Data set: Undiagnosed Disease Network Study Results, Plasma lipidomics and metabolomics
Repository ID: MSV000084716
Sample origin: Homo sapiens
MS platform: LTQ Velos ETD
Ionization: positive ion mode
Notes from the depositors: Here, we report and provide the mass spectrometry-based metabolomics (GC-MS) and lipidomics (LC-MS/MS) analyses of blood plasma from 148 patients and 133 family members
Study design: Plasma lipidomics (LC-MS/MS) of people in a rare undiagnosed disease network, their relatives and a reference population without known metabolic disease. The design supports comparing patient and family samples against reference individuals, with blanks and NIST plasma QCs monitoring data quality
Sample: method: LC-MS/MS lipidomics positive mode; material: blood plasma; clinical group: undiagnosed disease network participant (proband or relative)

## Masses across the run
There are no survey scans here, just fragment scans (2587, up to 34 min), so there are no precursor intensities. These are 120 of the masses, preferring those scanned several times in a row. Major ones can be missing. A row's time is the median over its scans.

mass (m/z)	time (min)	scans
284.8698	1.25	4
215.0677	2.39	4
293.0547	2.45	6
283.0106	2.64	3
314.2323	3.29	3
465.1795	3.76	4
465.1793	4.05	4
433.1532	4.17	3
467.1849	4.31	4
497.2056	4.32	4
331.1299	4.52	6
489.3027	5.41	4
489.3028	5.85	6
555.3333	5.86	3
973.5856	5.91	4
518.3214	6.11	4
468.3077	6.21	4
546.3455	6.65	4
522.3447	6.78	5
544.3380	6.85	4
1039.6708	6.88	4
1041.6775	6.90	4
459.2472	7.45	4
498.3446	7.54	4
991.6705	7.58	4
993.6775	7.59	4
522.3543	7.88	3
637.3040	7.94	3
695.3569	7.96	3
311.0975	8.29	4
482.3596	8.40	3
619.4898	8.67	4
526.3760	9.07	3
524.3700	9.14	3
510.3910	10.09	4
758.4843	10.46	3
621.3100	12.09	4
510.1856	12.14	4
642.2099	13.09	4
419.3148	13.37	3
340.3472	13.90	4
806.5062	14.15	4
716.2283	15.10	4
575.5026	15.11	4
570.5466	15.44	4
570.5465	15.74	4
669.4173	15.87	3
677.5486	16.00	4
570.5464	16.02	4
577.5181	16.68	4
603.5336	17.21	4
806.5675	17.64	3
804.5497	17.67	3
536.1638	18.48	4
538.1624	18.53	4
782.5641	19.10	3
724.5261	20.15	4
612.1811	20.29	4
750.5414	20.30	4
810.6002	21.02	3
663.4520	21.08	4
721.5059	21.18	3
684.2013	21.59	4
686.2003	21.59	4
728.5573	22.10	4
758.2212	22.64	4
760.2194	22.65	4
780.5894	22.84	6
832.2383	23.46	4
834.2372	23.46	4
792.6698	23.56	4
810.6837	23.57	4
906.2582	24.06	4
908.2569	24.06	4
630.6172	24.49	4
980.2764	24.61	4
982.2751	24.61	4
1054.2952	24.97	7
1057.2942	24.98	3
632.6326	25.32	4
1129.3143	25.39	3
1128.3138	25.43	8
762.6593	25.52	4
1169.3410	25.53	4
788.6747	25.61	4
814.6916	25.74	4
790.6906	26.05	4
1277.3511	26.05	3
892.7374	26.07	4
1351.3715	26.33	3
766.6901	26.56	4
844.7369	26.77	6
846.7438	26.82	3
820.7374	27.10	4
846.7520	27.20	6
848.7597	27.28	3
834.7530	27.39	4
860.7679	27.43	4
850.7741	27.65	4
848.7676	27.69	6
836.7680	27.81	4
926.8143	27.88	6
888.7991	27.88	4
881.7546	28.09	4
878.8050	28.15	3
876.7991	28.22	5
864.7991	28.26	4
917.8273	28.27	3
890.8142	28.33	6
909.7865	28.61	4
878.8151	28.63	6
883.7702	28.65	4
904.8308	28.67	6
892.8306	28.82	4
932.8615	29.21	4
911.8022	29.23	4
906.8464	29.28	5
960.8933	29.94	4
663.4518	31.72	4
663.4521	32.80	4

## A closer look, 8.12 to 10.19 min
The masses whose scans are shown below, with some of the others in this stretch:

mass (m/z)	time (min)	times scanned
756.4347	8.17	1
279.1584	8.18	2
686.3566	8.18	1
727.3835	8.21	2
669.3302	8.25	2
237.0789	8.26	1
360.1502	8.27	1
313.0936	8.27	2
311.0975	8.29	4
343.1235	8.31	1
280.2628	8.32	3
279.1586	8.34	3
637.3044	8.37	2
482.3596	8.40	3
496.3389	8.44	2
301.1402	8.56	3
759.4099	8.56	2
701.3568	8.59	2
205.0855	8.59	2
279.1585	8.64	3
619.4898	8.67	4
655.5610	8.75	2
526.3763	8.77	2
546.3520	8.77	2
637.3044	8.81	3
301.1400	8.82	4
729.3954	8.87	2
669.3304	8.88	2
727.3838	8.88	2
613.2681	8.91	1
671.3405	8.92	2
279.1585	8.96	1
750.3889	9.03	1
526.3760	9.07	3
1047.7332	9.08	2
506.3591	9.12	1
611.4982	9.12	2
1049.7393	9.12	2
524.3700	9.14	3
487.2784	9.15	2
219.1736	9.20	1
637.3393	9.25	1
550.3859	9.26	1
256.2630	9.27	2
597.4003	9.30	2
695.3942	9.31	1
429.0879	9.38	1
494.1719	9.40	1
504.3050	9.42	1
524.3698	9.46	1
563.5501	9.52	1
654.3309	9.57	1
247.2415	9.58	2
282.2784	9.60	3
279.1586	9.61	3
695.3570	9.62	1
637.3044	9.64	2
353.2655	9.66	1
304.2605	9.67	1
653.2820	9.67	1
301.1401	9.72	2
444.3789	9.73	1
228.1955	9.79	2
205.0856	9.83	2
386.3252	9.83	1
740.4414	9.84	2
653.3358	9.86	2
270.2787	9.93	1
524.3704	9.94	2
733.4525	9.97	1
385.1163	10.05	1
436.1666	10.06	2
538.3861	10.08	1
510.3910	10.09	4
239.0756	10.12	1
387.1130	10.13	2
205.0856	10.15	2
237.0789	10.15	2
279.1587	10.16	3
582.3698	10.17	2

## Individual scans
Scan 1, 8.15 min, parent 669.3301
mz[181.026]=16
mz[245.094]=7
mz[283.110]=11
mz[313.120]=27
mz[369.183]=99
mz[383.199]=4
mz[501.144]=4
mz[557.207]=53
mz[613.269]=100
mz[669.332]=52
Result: Mass differences fit C4H8 to 613.269. Ranked ion formulas (unconfirmed): C34H55O9P2+ 0.17. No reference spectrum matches.

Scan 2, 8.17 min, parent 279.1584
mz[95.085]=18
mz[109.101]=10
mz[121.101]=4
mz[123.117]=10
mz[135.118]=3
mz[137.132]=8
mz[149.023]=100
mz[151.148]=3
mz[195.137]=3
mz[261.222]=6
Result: C16H23O4+; most likely C16H22O4 as [M+H]+. No structure assigned. Confidence 0.95.
Peaks:
  149.023 = C8H5O3+
  137.132 = C10H17+
  123.117 = C9H15+
  109.101 = C8H13+
  95.085 = C7H11+

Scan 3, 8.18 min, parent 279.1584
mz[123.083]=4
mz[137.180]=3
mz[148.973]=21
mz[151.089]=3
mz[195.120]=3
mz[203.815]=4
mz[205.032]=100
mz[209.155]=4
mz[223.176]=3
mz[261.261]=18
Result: The ion is C16H23O4+. This scan alone may not settle the call. Some main peaks are unassigned, so the spectrum may be mixed.

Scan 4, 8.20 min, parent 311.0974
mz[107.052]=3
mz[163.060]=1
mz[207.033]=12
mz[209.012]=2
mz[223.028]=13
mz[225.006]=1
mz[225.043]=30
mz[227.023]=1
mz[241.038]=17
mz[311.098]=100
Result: Reads as siloxane background ion. Confidence 0.95.

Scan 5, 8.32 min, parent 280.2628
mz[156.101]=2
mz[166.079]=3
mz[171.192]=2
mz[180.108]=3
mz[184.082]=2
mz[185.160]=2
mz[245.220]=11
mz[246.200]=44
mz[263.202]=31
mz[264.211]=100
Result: The ion is C18H34NO+. This scan alone may not settle the call. Some main peaks are unassigned, so the spectrum may be mixed.

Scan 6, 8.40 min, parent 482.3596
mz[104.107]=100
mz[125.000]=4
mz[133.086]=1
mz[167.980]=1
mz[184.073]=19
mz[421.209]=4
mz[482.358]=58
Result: Likely the lipid LPC O-16:0 (C24H52NO6P, [M+H]+). Confidence 0.83.
Peaks:
  482.358 = C24H53NO6P+ (precursor)
  184.073 = C5H15NO4P+
  104.107 = C5H14NO+

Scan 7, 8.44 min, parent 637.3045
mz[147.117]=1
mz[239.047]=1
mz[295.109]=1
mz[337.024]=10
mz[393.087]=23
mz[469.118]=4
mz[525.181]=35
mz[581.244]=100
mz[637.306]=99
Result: Mass differences fit C4H8 to 581.244. Ranked ion formulas (unconfirmed): C29H49O15+ 0.86. Top candidate: [M+H]+ of C29H48O15. Under C29H49O15+: peaks explained: 581.244 C25H41O15+, 525.181 C21H33O15+, 393.087 C11H21O15+. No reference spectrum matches.

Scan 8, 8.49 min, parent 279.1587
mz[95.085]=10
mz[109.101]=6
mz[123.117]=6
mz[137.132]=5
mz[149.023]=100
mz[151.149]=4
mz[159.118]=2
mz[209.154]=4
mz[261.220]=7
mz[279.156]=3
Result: C16H23O4+; most likely C16H22O4 as [M+H]+. No structure assigned. Confidence 0.96.
Peaks:
  279.156 = C16H23O4+ (precursor)
  151.149 = C11H19+
  149.023 = C8H5O3+
  137.132 = C10H17+
  123.117 = C9H15+
  109.101 = C8H13+
  95.085 = C7H11+

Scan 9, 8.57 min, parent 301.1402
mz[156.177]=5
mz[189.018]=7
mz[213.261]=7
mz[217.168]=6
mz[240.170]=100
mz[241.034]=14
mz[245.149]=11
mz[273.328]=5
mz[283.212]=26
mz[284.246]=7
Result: Best ion formula, uncertain: C16H22NaO4+.

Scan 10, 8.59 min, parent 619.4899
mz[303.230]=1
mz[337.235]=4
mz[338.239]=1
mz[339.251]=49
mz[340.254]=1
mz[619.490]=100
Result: Best ion formula, uncertain: C36H68NaO6+. Confidence 0.61.
Peaks:
  619.490 = C36H68NaO6+ (precursor)
  339.251 = C18H36NaO4+
  337.235 = C18H34NaO4+

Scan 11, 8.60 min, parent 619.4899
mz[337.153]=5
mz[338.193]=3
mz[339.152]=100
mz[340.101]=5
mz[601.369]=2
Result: Best ion formula, uncertain: C36H68NaO6+. This scan alone may not settle the call. Some main peaks are unassigned, so the spectrum may be mixed.

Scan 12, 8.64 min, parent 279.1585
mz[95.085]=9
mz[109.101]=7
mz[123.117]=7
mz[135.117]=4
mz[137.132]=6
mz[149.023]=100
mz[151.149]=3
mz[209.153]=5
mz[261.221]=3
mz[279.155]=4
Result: C16H23O4+; most likely C16H22O4 as [M+H]+. No structure assigned. Confidence 0.95.
Peaks:
  209.153 = C13H21O2+ (loss of C3H2O2)
  149.023 = C8H5O3+
  137.132 = C10H17+
  123.117 = C9H15+
  109.101 = C8H13+
  95.085 = C7H11+

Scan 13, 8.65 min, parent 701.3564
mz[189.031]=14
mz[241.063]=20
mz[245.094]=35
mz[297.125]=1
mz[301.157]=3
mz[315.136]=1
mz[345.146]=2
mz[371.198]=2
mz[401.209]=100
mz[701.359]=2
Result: Best ion formula, uncertain: C35H59O10P2+. Confidence 0.75.
Peaks:
  701.359 = C35H59O10P2+ (precursor)
  401.209 = C20H34O6P+
  245.094 = C11H18O4P+
  241.063 = C11H14O4P+
  189.031 = C7H10O4P+

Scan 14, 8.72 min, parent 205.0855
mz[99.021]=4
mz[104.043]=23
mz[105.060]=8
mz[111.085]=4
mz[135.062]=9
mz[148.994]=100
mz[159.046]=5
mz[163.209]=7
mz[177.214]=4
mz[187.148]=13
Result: Best ion formula, uncertain: C12H13O3+. This scan alone may not settle the call. Some main peaks are unassigned, so the spectrum may be mixed.

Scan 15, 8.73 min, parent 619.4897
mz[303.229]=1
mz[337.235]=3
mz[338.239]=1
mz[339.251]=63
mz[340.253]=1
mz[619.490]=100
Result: Best ion formula, uncertain: C36H68NaO6+. Confidence 0.61.
Peaks:
  619.490 = C36H68NaO6+ (precursor)
  339.251 = C18H36NaO4+
  337.235 = C18H34NaO4+

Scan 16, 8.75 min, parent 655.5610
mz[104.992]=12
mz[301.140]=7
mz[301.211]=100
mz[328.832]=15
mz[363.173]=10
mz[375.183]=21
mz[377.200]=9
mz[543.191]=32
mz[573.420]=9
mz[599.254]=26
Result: Best ion formula, uncertain: C38H75N2O6+. This scan alone may not settle the call.

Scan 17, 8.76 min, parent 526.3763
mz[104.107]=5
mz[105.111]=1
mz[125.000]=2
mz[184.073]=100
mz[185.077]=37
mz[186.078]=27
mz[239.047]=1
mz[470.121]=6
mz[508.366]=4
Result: Best ion formula, uncertain: C26H55NO7P+. What was isolated is the M+2 isotope of that ion. Confidence 0.84.

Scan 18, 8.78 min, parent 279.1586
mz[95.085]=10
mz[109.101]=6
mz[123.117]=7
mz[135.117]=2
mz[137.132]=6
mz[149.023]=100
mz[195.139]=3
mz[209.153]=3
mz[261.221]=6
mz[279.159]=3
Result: C16H23O4+; most likely C16H22O4 as [M+H]+. No structure assigned. Confidence 0.99.
Peaks:
  279.159 = C16H23O4+ (precursor)
  149.023 = C8H5O3+
  137.132 = C10H17+
  123.117 = C9H15+
  109.101 = C8H13+
  95.085 = C7H11+

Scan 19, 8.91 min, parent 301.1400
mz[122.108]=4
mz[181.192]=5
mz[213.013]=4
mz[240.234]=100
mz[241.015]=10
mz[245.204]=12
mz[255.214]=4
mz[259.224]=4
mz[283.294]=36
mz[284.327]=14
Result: Best ion formula, uncertain: C16H22NaO4+. This scan alone may not settle the call. Some main peaks are unassigned, so the spectrum may be mixed.

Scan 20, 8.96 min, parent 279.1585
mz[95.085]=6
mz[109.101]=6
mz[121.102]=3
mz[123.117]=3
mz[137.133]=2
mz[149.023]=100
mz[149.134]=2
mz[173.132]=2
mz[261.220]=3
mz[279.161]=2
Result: Tentatively Dibutyl phthalate, CCCCOC(=O)c1ccccc1C(=O)OCCCC or a related isomer (C16H22O4, [M+H]+). Confidence 0.51.
Peaks:
  279.161 = C16H23O4+ (precursor)
  149.023 = C8H5O3+
  109.101 = C8H13+
  95.085 = C7H11+

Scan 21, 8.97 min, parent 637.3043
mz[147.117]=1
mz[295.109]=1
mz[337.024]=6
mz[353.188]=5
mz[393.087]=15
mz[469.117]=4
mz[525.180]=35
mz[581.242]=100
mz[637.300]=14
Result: Mass differences fit C4H8 to 581.242. Ranked ion formulas (unconfirmed): C33H51O8P2+ 0.27. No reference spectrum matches.

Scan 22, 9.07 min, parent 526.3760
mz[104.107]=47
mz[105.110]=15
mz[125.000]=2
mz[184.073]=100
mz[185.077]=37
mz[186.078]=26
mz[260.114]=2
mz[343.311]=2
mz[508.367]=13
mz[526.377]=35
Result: The ion is C26H55NO7P+. What was isolated is the M+2 isotope of that ion. Confidence 0.96.

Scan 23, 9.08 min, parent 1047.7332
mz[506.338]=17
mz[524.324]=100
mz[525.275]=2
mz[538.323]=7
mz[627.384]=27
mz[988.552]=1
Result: The ion is C52H109N2O14P2+. This scan alone may not settle the call. Some main peaks are unassigned, so the spectrum may be mixed.

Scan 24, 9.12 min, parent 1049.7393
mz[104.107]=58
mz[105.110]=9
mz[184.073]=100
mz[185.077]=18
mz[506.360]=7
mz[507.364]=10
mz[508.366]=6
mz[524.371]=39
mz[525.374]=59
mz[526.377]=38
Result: Best ion formula, uncertain: C52H109N2O14P2+. What was isolated is the M+2 isotope of that ion. Confidence 0.70.

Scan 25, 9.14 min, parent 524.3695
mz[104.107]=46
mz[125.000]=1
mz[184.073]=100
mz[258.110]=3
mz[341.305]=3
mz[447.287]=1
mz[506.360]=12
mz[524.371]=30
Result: Lipid: LPC 18:0 (C26H54NO7P, [M+H]+).
Peaks:
  524.371 = C26H55NO7P+ (precursor)
  506.360 = C26H53NO6P+ (loss of H2O)
  184.073 = C5H15NO4P+
  104.107 = C5H14NO+

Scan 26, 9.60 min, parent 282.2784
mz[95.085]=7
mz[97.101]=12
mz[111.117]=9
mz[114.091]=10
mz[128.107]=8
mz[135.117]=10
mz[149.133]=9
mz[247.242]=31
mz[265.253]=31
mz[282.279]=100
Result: A weak lead: FA 18:1 amide, C18H35NO, [M+H]+. Confidence 0.53.
Peaks:
  282.279 = C18H36NO+ (precursor)
  265.253 = C18H33O+ (loss of NH3)
  247.242 = C18H31+ (loss of H2O + NH3)
  149.133 = C11H17+
  135.117 = C10H15+
  128.107 = C7H14NO+
  114.091 = C6H12NO+
  111.117 = C8H15+
  97.101 = C7H13+
  95.085 = C7H11+

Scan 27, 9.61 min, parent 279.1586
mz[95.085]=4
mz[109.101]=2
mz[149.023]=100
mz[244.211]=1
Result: Tentatively Dibutyl phthalate, CCCCOC(=O)c1ccccc1C(=O)OCCCC or a related isomer (C16H22O4, [M+H]+). Confidence 0.52. Class: Benzene and substituted derivatives.
Peaks:
  149.023 = C8H5O3+

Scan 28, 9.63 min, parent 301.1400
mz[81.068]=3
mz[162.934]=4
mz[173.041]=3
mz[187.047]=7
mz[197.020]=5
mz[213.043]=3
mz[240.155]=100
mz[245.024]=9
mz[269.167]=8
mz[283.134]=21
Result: The ion is C16H22NaO4+. Another ion of the same compound would help confirm this.

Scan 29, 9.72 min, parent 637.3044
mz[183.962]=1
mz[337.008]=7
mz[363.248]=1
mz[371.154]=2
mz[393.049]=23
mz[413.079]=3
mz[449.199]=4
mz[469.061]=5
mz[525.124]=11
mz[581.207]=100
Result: Best ion formula, uncertain: C33H51O8P2+. This scan alone may not settle the call.

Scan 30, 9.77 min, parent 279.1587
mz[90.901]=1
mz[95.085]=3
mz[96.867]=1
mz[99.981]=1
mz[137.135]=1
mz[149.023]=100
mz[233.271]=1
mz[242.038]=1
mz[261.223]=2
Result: Tentatively Dibutyl phthalate, CCCCOC(=O)c1ccccc1C(=O)OCCCC or a related isomer (C16H22O4, [M+H]+). Confidence 0.52.
Peaks:
  149.023 = C8H5O3+

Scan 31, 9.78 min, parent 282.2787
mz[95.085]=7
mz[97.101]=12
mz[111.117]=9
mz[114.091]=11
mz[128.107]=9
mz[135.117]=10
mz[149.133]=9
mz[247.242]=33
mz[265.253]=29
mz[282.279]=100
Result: A weak lead: FA 18:1 amide, C18H35NO, [M+H]+. Confidence 0.50.
Peaks:
  282.279 = C18H36NO+ (precursor)
  265.253 = C18H33O+ (loss of NH3)
  247.242 = C18H31+ (loss of H2O + NH3)
  149.133 = C11H17+
  135.117 = C10H15+
  128.107 = C7H14NO+
  114.091 = C6H12NO+
  111.117 = C8H15+
  97.101 = C7H13+
  95.085 = C7H11+

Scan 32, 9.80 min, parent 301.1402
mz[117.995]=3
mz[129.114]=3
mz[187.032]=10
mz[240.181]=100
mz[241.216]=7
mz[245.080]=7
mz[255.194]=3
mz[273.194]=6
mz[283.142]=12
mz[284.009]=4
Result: The ion is C16H22NaO4+. Another ion of the same compound would help confirm this.

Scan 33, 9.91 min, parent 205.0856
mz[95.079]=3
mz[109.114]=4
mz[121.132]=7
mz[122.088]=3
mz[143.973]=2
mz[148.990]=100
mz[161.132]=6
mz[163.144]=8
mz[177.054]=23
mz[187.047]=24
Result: Best ion formula, uncertain: C12H13O3+. This scan alone may not settle the call. Some main peaks are unassigned, so the spectrum may be mixed.

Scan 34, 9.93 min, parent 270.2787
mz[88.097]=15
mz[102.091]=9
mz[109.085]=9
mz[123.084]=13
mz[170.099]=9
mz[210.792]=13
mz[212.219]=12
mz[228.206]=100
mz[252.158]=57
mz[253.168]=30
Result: Best ion formula, uncertain: C17H36NO+. Some main peaks are unassigned, so the spectrum may be mixed.

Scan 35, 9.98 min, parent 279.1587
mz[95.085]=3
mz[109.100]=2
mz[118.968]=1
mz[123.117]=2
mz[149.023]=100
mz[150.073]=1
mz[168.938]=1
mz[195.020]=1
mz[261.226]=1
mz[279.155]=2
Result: Tentatively Dibutyl phthalate, CCCCOC(=O)c1ccccc1C(=O)OCCCC or a related isomer (C16H22O4, [M+H]+). Confidence 0.52.
Peaks:
  149.023 = C8H5O3+

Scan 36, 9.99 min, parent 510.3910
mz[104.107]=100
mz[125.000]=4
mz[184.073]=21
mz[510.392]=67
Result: Likely the lipid LPC O-18:0 (C26H56NO6P, [M+H]+). Confidence 0.76.
Peaks:
  510.392 = C26H57NO6P+ (precursor)
  184.073 = C5H15NO4P+
  125.000 = C2H6O4P+
  104.107 = C5H14NO+

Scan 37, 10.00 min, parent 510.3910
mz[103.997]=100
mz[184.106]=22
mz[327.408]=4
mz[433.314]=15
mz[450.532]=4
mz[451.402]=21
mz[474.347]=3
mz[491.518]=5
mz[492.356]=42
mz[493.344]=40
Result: Best ion formula, uncertain: C26H57NO6P+. This scan alone may not settle the call.

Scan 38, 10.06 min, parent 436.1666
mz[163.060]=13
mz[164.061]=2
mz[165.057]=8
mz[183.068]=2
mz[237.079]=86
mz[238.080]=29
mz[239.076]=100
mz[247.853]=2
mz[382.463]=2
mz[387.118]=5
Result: Best ion formula, uncertain: C24H23FN3O4+. This scan alone may not settle the call.

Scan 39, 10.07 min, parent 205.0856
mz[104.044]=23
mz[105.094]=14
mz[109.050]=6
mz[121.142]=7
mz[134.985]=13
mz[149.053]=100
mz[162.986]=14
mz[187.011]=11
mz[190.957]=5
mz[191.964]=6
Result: Best ion formula, uncertain: C12H13O3+. This scan alone may not settle the call. Some main peaks are unassigned, so the spectrum may be mixed.

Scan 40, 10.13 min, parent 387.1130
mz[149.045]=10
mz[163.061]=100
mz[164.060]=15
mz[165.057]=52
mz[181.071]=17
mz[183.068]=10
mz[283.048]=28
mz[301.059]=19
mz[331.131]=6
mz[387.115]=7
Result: Small ions: 149.045 C5H9O5+. Ranked ion formulas (unconfirmed): C16H24N2O5PS+ 0.11. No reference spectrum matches.

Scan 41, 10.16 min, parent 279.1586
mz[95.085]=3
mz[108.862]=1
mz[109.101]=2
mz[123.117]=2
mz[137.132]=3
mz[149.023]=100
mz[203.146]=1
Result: Tentatively Dibutyl phthalate, CCCCOC(=O)c1ccccc1C(=O)OCCCC or a related isomer (C16H22O4, [M+H]+). Confidence 0.52.
Peaks:
  149.023 = C8H5O3+

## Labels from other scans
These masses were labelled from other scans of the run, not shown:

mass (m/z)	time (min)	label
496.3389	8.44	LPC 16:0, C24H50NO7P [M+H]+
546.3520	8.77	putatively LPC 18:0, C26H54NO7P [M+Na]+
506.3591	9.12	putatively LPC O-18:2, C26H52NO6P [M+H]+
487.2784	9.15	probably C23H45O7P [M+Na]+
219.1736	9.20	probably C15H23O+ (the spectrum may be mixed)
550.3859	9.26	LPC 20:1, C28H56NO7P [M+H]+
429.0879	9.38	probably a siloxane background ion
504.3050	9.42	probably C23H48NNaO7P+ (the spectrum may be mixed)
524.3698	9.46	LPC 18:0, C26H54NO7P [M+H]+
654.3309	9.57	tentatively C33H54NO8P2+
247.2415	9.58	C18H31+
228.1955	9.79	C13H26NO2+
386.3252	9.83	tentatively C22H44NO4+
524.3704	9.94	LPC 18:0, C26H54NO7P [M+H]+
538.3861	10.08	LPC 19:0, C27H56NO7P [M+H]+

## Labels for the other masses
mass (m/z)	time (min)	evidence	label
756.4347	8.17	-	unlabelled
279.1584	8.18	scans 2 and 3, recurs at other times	probably C16H22O4 [M+H]+ (perhaps background, or a peak's tail)
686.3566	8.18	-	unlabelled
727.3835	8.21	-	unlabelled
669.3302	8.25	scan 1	unlabelled
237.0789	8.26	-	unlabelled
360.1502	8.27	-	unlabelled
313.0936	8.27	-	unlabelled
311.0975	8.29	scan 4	probably a siloxane background ion
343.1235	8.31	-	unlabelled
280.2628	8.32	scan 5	probably C18H34NO+ (the spectrum may be mixed)
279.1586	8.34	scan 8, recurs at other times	probably C16H22O4 [M+H]+ (perhaps background, or a peak's tail)
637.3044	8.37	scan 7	unlabelled
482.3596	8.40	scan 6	likely LPC O-16:0, C24H52NO6P [M+H]+
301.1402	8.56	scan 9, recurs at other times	tentatively C16H22NaO4+ (perhaps background, or a peak's tail)
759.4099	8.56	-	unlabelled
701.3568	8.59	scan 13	tentatively C35H59O10P2+
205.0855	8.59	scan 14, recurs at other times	tentatively C12H13O3+ (the spectrum may be mixed) (perhaps background, or a peak's tail)
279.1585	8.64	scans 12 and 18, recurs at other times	probably C16H22O4 [M+H]+ (perhaps background, or a peak's tail)
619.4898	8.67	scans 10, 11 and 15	tentatively C36H68NaO6+
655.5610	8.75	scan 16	tentatively C38H75N2O6+
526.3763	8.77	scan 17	perhaps an isotope peak of C26H55NO7P+
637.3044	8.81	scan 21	unlabelled
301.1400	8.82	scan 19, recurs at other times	tentatively C16H22NaO4+ (the spectrum may be mixed) (perhaps background, or a peak's tail)
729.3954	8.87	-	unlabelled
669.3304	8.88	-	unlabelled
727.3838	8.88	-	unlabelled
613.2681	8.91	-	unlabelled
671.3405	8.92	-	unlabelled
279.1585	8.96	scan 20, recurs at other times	tentatively Dibutyl phthalate or an isomer, C16H22O4 [M+H]+, usually a lab contaminant (perhaps background, or a peak's tail)
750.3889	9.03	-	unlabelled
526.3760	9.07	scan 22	perhaps an isotope peak of C26H55NO7P+
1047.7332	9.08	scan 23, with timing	probably [2M+H]+ of the molecule that gives 524.3700 (LPC 18:0)
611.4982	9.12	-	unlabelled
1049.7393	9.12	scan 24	perhaps an isotope peak of C52H109N2O14P2+
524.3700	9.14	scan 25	LPC 18:0, C26H54NO7P [M+H]+
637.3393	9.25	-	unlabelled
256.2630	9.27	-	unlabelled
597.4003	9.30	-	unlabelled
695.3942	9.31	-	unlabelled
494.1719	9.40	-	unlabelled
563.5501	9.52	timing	probably [2M+H]+ of the molecule that gives 282.2784 (tentatively FA 18:1 amide), usually a lab contaminant
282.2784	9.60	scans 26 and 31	tentatively FA 18:1 amide, C18H35NO [M+H]+, usually a lab contaminant
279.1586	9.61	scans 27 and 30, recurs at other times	tentatively Dibutyl phthalate or an isomer, C16H22O4 [M+H]+, usually a lab contaminant (perhaps background, or a peak's tail)
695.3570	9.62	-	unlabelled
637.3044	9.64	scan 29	tentatively C33H51O8P2+
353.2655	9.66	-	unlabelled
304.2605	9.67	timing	probably [M+Na]+ of the molecule that gives 282.2784 (tentatively FA 18:1 amide), usually a lab contaminant
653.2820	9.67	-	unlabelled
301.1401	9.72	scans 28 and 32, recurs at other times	probably C16H22NaO4+ (perhaps background, or a peak's tail)
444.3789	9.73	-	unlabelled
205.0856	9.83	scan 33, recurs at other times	tentatively C12H13O3+ (the spectrum may be mixed) (perhaps background, or a peak's tail)
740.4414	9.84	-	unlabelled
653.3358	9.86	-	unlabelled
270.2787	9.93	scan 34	tentatively C17H36NO+ (the spectrum may be mixed)
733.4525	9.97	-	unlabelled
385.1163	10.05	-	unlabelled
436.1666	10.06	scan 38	tentatively C24H23FN3O4+
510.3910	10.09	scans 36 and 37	likely LPC O-18:0, C26H56NO6P [M+H]+
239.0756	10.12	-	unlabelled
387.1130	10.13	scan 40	unlabelled
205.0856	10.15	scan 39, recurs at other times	tentatively C12H13O3+ (the spectrum may be mixed) (perhaps background, or a peak's tail)
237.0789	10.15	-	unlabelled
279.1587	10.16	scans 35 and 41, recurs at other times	tentatively Dibutyl phthalate or an isomer, C16H22O4 [M+H]+, usually a lab contaminant (perhaps background, or a peak's tail)
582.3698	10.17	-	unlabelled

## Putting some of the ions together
- At 9.14 min, 2 masses probably come from one molecule, LPC 18:0 (C26H54NO7P): 524.3700 [M+H]+ and 1047.7332 [2M+H]+.
- At 9.60 min, 3 masses probably come from one molecule, tentatively FA 18:1 amide (C18H35NO), usually a lab contaminant: 282.2784 [M+H]+, 304.2605 [M+Na]+ and 563.5501 [2M+H]+.